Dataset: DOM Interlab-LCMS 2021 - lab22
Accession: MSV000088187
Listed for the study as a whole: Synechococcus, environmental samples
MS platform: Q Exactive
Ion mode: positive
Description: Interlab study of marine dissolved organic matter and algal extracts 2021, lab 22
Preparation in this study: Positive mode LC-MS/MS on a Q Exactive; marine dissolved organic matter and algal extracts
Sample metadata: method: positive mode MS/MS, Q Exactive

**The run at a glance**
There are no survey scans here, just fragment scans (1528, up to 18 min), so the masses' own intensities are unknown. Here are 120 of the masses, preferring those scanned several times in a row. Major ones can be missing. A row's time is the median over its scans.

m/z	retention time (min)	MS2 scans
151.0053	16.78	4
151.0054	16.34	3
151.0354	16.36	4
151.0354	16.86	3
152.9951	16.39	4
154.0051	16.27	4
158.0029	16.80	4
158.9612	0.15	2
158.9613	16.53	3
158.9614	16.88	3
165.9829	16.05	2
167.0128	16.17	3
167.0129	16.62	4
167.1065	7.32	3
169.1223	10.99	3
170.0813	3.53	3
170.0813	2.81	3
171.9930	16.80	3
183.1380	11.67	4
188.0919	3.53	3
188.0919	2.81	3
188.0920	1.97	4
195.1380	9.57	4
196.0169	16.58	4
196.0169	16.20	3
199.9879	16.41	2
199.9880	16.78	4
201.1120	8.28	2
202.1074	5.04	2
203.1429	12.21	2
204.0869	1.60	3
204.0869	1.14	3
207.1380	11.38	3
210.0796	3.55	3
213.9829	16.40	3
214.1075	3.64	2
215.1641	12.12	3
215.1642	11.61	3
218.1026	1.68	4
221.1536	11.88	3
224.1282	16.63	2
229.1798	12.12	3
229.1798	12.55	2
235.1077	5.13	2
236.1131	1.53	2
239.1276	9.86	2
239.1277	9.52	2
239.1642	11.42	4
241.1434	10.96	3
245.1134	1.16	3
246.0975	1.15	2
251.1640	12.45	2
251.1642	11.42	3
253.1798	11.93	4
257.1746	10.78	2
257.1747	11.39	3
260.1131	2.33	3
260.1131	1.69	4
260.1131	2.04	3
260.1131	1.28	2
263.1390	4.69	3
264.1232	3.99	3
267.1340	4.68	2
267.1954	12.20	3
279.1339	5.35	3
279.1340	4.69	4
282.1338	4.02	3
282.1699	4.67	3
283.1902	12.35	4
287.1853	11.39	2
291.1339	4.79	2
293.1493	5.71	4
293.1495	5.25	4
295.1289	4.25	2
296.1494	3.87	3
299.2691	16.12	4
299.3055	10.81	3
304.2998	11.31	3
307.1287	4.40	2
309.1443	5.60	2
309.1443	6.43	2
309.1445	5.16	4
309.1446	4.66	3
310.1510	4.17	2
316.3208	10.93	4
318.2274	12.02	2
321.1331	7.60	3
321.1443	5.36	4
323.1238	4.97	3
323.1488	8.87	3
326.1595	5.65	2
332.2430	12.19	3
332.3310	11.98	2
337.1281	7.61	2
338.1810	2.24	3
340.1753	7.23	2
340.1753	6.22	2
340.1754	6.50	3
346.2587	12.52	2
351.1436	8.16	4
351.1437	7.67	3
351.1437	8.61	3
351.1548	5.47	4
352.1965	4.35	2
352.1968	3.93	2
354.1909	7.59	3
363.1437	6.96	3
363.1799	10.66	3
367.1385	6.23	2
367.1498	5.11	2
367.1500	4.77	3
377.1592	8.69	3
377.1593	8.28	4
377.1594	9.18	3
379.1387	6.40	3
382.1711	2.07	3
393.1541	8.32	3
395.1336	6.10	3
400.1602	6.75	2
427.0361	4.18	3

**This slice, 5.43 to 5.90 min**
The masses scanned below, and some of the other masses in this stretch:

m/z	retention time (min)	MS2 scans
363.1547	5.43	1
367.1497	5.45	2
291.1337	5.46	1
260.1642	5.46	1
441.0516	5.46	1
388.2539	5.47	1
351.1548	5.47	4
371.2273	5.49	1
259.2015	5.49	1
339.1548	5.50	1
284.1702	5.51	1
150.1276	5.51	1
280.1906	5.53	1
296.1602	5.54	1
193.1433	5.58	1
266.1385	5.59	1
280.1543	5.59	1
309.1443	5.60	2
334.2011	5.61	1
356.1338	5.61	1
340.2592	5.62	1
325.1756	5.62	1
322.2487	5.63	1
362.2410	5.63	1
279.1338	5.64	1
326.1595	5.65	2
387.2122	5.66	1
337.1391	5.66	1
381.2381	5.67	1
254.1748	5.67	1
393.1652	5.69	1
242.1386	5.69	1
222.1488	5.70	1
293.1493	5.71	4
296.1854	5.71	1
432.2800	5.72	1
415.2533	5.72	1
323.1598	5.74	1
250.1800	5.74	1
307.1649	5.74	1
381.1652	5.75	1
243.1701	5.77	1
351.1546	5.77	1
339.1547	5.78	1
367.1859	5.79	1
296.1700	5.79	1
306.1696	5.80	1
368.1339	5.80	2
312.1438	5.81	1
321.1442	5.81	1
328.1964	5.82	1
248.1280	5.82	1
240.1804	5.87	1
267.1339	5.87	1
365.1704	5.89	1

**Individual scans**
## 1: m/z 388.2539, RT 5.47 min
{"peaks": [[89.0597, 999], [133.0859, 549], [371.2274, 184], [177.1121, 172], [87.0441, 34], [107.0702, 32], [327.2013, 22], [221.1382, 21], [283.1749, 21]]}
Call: Best structure, with high confidence: Octaethylene glycol, OCCOCCOCCOCCOCCOCCOCCOCCO (C16H34O9, [M+NH4]+). Estimated probability 0.91.
Ranked candidates for C16H34O9 [M+NH4]+: Octaethylene glycol, OCCOCCOCCOCCOCCOCCOCCOCCO: 0.91; other: 0.09

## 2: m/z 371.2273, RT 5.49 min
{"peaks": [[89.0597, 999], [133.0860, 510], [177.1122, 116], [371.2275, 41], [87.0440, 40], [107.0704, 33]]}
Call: Elutes with scan 1, and the two masses fit one molecule, C16H34O9, as [M+NH4]+ there and [M+H]+ here. So this ion is probably C16H35O9+.

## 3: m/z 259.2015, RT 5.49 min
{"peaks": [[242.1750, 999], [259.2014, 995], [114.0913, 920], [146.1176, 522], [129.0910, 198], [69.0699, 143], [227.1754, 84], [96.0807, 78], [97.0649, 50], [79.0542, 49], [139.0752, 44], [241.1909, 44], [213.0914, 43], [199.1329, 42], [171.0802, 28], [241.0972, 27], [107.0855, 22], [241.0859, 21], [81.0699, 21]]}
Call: Ion C13H27N2O3+, likely [M+H]+ of C13H26N2O3; structure open. Estimated probability 0.96. Likely class: Fatty Acyls.
Ranked candidates for C13H26N2O3 [M+H]+: methyl 6-(6-aminohexanoylamino)hexanoate, COC(=O)CCCCCNC(=O)CCCCCN (in silico): 0.21; other: 0.79

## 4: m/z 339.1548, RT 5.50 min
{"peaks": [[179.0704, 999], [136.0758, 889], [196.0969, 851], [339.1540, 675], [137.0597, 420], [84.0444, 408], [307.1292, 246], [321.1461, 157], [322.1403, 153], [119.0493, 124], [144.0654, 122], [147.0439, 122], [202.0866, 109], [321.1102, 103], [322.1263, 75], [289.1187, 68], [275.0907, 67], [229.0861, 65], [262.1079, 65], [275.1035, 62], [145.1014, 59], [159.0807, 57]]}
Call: Tentatively COC(=O)C(N)CCC(=O)NC(Cc1ccc(O)cc1)C(=O)OC or a related isomer (C16H22N2O6, [M+H]+). Estimated probability 0.52. Likely class: Carboxylic acids and derivatives.
Ranked candidates for C16H22N2O6 [M+H]+: COC(=O)C(N)CCC(=O)NC(Cc1ccc(O)cc1)C(=O)OC: 0.27; other: 0.73

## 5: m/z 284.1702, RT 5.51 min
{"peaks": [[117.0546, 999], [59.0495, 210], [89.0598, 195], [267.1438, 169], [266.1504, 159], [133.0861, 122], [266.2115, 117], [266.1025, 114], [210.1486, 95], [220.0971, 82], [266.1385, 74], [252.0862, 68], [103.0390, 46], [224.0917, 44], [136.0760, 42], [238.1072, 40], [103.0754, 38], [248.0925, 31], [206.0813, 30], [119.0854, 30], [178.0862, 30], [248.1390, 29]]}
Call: Ion C11H26NO7+, likely [M+NH4]+ of C11H22O7; structure open. Estimated probability 0.96. Likely class: Carboxylic acids and derivatives.
Ranked candidates for C11H22O7 [M+NH4]+: COC(=O)COCCOCCOCCOCCO: 0.19; other: 0.81

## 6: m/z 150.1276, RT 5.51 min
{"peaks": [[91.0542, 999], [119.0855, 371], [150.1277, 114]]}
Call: Ion formula C10H16N+; adduct and structure open. Estimated probability 1.00. Likely class: Benzene and substituted derivatives.

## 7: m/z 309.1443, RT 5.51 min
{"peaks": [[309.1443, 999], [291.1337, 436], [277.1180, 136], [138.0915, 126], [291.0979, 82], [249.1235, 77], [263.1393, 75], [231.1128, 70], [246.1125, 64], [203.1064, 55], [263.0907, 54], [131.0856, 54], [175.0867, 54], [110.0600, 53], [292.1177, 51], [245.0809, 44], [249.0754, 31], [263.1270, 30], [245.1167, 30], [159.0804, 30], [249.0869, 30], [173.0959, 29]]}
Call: Ion formula probably C15H21N2O5+. Estimated probability 0.76.

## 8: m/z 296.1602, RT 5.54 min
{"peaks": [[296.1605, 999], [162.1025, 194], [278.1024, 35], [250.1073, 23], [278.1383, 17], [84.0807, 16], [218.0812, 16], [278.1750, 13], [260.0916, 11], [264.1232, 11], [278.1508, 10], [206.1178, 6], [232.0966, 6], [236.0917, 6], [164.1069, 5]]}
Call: Ion formula probably C14H22N3O4+. Another ion of the same compound would help confirm this. Estimated probability 0.63.

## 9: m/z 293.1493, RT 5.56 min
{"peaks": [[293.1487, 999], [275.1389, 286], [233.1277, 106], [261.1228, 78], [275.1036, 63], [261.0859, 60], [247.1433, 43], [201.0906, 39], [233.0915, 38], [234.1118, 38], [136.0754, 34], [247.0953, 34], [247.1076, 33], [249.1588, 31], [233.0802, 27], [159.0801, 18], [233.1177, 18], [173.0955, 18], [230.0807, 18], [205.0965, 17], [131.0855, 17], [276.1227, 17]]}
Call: Ion formula C15H21N2O4+; adduct and structure open. Estimated probability 0.97.

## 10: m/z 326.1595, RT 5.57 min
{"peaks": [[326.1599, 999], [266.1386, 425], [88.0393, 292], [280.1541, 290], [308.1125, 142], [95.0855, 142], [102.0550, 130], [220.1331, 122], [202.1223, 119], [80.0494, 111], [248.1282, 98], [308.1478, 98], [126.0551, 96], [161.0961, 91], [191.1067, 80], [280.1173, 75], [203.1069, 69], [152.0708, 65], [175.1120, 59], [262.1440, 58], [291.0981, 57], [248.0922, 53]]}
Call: Ion C16H24NO6+, likely [M+H]+ of C16H23NO6; structure open. Estimated probability 0.93. Likely class: Carboxylic acids and derivatives.

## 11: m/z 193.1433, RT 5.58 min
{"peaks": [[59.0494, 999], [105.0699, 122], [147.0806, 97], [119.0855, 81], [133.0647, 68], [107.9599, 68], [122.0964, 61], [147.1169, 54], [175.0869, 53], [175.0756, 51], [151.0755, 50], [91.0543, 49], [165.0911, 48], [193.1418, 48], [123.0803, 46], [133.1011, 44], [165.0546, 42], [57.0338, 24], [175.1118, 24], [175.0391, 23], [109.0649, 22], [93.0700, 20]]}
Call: Ion C9H21O4+, likely [M+H]+ of C9H20O4; structure open. Estimated probability 0.96. Likely class: Organooxygen compounds.
Ranked candidates for C9H20O4 [M+H]+: 2-[2-(2-hydroxypropoxy)propoxy]propan-1-ol, CC(O)COC(C)COC(C)CO: 0.33; 3-[3-(3-hydroxypropoxy)propoxy]propan-1-ol, OCCCOCCCOCCCO: 0.07; other: 0.60

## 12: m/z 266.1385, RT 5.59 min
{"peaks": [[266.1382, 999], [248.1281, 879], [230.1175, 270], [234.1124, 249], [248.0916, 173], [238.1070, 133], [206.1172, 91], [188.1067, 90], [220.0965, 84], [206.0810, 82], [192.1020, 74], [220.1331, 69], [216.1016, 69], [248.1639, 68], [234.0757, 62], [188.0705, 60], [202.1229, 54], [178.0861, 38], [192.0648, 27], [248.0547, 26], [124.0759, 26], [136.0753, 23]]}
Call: Ion formula C14H20NO4+; adduct and structure open. Estimated probability 1.00.

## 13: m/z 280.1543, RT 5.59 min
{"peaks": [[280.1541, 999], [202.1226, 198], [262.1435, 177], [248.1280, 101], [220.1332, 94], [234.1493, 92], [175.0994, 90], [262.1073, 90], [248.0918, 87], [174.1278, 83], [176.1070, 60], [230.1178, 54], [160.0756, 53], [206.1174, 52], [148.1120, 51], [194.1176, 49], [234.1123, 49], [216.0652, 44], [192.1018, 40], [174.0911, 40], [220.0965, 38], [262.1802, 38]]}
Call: Ion formula C15H22NO4+; adduct and structure open. Estimated probability 1.00.

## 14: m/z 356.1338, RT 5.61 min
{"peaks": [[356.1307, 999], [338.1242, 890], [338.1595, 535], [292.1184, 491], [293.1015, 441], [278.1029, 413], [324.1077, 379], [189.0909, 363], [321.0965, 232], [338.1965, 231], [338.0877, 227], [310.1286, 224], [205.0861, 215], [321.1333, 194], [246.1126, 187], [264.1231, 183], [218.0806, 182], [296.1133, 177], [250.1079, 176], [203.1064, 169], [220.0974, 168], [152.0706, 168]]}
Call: Neutral losses: H2O to 338.1242, CH4O to 324.1077, H2O + NH3 to 321.0965, CH2O2 + H2O to 292.1184. Fragments with one fitting formula: 152.0706 C8H10NO2+.

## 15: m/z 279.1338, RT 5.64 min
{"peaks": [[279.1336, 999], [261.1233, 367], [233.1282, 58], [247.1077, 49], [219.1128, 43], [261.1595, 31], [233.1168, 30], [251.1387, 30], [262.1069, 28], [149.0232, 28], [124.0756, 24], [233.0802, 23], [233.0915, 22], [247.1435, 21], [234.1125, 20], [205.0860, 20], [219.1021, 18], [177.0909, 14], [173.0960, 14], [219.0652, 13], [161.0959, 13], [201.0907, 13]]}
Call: Ion formula C14H19N2O4+; adduct and structure open. Estimated probability 0.91.

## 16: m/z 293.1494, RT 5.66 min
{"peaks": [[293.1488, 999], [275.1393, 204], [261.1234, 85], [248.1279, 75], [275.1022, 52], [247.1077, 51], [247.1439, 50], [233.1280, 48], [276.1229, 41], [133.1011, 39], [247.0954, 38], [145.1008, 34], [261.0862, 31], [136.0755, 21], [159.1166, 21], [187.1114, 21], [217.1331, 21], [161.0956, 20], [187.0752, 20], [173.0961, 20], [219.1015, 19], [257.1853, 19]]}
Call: Ion formula C15H21N2O4+; adduct and structure open. Estimated probability 0.99.

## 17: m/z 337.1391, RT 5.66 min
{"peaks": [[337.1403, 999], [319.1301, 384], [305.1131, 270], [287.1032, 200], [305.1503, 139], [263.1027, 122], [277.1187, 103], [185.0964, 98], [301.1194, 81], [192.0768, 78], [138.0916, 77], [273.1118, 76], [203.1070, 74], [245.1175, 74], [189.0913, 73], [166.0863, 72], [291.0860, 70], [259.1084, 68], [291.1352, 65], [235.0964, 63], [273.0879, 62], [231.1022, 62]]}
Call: Ion formula C16H21N2O6+; adduct and structure open. Estimated probability 0.95.

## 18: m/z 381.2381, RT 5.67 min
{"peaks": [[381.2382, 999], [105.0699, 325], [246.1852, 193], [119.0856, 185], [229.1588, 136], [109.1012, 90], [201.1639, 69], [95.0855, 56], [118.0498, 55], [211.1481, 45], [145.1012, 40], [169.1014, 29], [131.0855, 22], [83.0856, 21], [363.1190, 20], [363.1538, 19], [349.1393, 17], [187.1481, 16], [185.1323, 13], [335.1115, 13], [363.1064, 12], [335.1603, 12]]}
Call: Best formula C20H32N2O5 as [M+H]+; not identified further.

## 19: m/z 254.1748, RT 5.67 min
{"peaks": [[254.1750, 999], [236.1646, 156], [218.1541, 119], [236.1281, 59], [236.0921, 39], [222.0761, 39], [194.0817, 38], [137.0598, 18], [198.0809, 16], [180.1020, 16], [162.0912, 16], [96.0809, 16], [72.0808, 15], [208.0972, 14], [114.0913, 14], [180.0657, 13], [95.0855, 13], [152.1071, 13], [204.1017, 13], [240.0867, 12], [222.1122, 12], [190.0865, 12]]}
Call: Ion formula C14H24NO3+; adduct and structure open. Estimated probability 0.99.

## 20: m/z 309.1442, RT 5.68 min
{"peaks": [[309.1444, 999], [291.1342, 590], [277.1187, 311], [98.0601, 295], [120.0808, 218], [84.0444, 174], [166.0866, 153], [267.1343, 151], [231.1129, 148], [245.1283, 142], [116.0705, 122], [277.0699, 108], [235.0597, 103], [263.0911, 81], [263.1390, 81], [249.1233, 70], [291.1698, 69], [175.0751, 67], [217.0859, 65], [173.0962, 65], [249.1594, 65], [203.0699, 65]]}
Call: Ion formula C15H21N2O5+; adduct and structure open. Estimated probability 1.00.

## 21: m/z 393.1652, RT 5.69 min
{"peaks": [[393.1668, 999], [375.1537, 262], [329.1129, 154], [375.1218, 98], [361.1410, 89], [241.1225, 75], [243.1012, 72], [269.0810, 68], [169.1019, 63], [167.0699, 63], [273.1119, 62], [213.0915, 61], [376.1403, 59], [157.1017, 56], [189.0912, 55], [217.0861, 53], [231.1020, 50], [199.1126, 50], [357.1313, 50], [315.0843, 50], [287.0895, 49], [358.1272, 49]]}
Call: Ion formula probably C19H25N2O7+. Estimated probability 0.84.

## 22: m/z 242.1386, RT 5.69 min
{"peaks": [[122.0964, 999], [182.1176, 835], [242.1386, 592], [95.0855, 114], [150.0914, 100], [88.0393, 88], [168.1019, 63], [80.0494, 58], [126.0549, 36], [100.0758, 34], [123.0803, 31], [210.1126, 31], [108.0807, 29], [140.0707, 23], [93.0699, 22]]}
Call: Ion formula C12H20NO4+; adduct and structure open. Estimated probability 1.00. Likely class: Carboxylic acids and derivatives.

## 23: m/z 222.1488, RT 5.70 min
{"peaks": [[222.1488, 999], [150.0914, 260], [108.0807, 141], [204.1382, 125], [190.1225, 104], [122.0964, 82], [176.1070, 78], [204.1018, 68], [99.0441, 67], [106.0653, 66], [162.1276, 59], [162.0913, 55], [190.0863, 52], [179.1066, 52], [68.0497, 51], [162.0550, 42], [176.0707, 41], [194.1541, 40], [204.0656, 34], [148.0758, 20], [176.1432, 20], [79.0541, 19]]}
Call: Ion formula C13H20NO2+; adduct and structure open. Estimated probability 1.00.

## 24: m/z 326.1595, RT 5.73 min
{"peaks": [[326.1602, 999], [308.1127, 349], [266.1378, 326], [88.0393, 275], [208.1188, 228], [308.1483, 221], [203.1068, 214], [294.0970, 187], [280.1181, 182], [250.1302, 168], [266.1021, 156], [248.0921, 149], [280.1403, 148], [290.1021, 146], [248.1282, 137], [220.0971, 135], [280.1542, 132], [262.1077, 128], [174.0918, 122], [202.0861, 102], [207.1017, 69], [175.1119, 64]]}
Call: Ion formula C16H24NO6+; adduct and structure open. A better scan would help confirm this. Estimated probability 0.94.

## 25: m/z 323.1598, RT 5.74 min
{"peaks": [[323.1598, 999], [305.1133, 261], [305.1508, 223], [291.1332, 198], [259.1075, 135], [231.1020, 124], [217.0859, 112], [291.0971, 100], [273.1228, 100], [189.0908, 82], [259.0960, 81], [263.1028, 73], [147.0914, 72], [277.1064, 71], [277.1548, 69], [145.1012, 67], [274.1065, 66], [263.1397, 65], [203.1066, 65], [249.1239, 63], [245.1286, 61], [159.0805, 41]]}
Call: Ion formula C16H23N2O5+; adduct and structure open. Estimated probability 0.99.

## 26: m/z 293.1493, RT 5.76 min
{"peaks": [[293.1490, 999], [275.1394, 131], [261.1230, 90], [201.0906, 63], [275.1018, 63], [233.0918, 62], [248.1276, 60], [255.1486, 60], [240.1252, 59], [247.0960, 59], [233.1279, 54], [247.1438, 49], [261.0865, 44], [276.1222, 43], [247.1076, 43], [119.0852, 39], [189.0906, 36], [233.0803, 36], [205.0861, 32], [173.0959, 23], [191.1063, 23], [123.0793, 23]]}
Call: Ion formula C15H21N2O4+; adduct and structure open. A better scan would help confirm this. Estimated probability 0.91.

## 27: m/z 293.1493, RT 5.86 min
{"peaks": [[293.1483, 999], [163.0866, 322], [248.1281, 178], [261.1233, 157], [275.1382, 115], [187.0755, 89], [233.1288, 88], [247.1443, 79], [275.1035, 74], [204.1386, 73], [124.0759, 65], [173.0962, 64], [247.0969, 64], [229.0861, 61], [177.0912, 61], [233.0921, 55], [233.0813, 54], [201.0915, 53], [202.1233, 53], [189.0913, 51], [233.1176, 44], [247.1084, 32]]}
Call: Ion formula C15H21N2O4+; adduct and structure open. Estimated probability 0.91.

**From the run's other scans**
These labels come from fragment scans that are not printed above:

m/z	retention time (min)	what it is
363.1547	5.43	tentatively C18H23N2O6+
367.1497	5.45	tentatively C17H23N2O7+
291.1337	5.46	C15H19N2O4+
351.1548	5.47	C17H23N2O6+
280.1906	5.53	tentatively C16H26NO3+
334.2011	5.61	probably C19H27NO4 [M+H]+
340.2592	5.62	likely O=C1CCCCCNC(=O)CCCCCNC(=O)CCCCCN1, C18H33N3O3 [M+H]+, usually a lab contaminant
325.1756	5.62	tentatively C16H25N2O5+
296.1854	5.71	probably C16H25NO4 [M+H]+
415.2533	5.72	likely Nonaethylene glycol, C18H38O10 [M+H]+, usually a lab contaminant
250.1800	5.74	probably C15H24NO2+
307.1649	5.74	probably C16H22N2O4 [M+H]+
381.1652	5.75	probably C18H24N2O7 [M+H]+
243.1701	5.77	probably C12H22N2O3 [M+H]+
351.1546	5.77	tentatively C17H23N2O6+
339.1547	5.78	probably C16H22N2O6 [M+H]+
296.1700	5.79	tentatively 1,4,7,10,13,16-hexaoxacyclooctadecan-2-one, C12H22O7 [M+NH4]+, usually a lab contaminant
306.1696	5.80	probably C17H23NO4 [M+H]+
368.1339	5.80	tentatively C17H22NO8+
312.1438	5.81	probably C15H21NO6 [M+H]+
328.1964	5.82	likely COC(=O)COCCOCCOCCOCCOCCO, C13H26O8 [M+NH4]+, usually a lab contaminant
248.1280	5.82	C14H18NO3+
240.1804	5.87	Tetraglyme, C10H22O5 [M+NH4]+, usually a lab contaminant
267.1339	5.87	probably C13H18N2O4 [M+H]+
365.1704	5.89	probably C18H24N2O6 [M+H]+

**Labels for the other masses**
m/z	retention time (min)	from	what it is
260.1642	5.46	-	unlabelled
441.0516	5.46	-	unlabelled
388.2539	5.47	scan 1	Octaethylene glycol, C16H34O9 [M+NH4]+, usually a lab contaminant
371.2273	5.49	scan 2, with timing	probably [M+H]+ of the molecule that gives 388.2539 (Octaethylene glycol), usually a lab contaminant
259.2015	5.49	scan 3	probably C13H26N2O3 [M+H]+
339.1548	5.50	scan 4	tentatively COC(=O)C(N)CCC(=O)NC(Cc1ccc(O)cc1)C(=O)OC or an isomer, C16H22N2O6 [M+H]+
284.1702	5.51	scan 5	probably C11H22O7 [M+NH4]+
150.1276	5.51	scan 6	C10H16N+
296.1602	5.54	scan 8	tentatively C14H22N3O4+
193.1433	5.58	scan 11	probably C9H20O4 [M+H]+
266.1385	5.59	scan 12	C14H20NO4+
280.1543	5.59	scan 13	C15H22NO4+
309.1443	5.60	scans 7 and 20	tentatively C15H21N2O5+
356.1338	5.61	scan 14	unlabelled
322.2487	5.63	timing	probably [M+H-H2O]+ of the molecule that gives 340.2592 (likely O=C1CCCCCNC(=O)CCCCCNC(=O)CCCCCN1), usually a lab contaminant
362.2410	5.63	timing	probably [M+Na]+ of the molecule that gives 340.2592 (likely O=C1CCCCCNC(=O)CCCCCNC(=O)CCCCCN1), usually a lab contaminant
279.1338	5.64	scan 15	C14H19N2O4+
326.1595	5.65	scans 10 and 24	probably C16H23NO6 [M+H]+
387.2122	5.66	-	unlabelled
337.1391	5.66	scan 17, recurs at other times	C16H21N2O6+ (perhaps background, or a peak's tail)
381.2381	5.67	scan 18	probably C20H32N2O5 [M+H]+
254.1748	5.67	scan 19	C14H24NO3+
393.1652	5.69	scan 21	tentatively C19H25N2O7+
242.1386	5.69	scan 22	C12H20NO4+
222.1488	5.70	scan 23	C13H20NO2+
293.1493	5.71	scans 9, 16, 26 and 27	C15H21N2O4+
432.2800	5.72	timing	probably [M+NH4]+ of the molecule that gives 415.2533 (likely Nonaethylene glycol), usually a lab contaminant
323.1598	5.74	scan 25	C16H23N2O5+
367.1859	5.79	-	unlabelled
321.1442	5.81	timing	probably [M+H-H2O]+ of the molecule that gives 339.1547 (C16H22N2O6)

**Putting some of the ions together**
- At 5.47 min, 2 masses probably come from one molecule, Octaethylene glycol (C16H34O9), usually a lab contaminant: 388.2539 [M+NH4]+ and 371.2273 [M+H]+.
- At 5.62 min, 3 masses probably come from one molecule, likely O=C1CCCCCNC(=O)CCCCCNC(=O)CCCCCN1 (C18H33N3O3), usually a lab contaminant: 340.2592 [M+H]+, 362.2410 [M+Na]+ and 322.2487 [M+H-H2O]+.
- At 5.72 min, 2 masses probably come from one molecule, likely Nonaethylene glycol (C18H38O10), usually a lab contaminant: 415.2533 [M+H]+ and 432.2800 [M+NH4]+.
- At 5.78 min, 2 masses probably come from one molecule, C16H22N2O6: 339.1547 [M+H]+ and 321.1442 [M+H-H2O]+.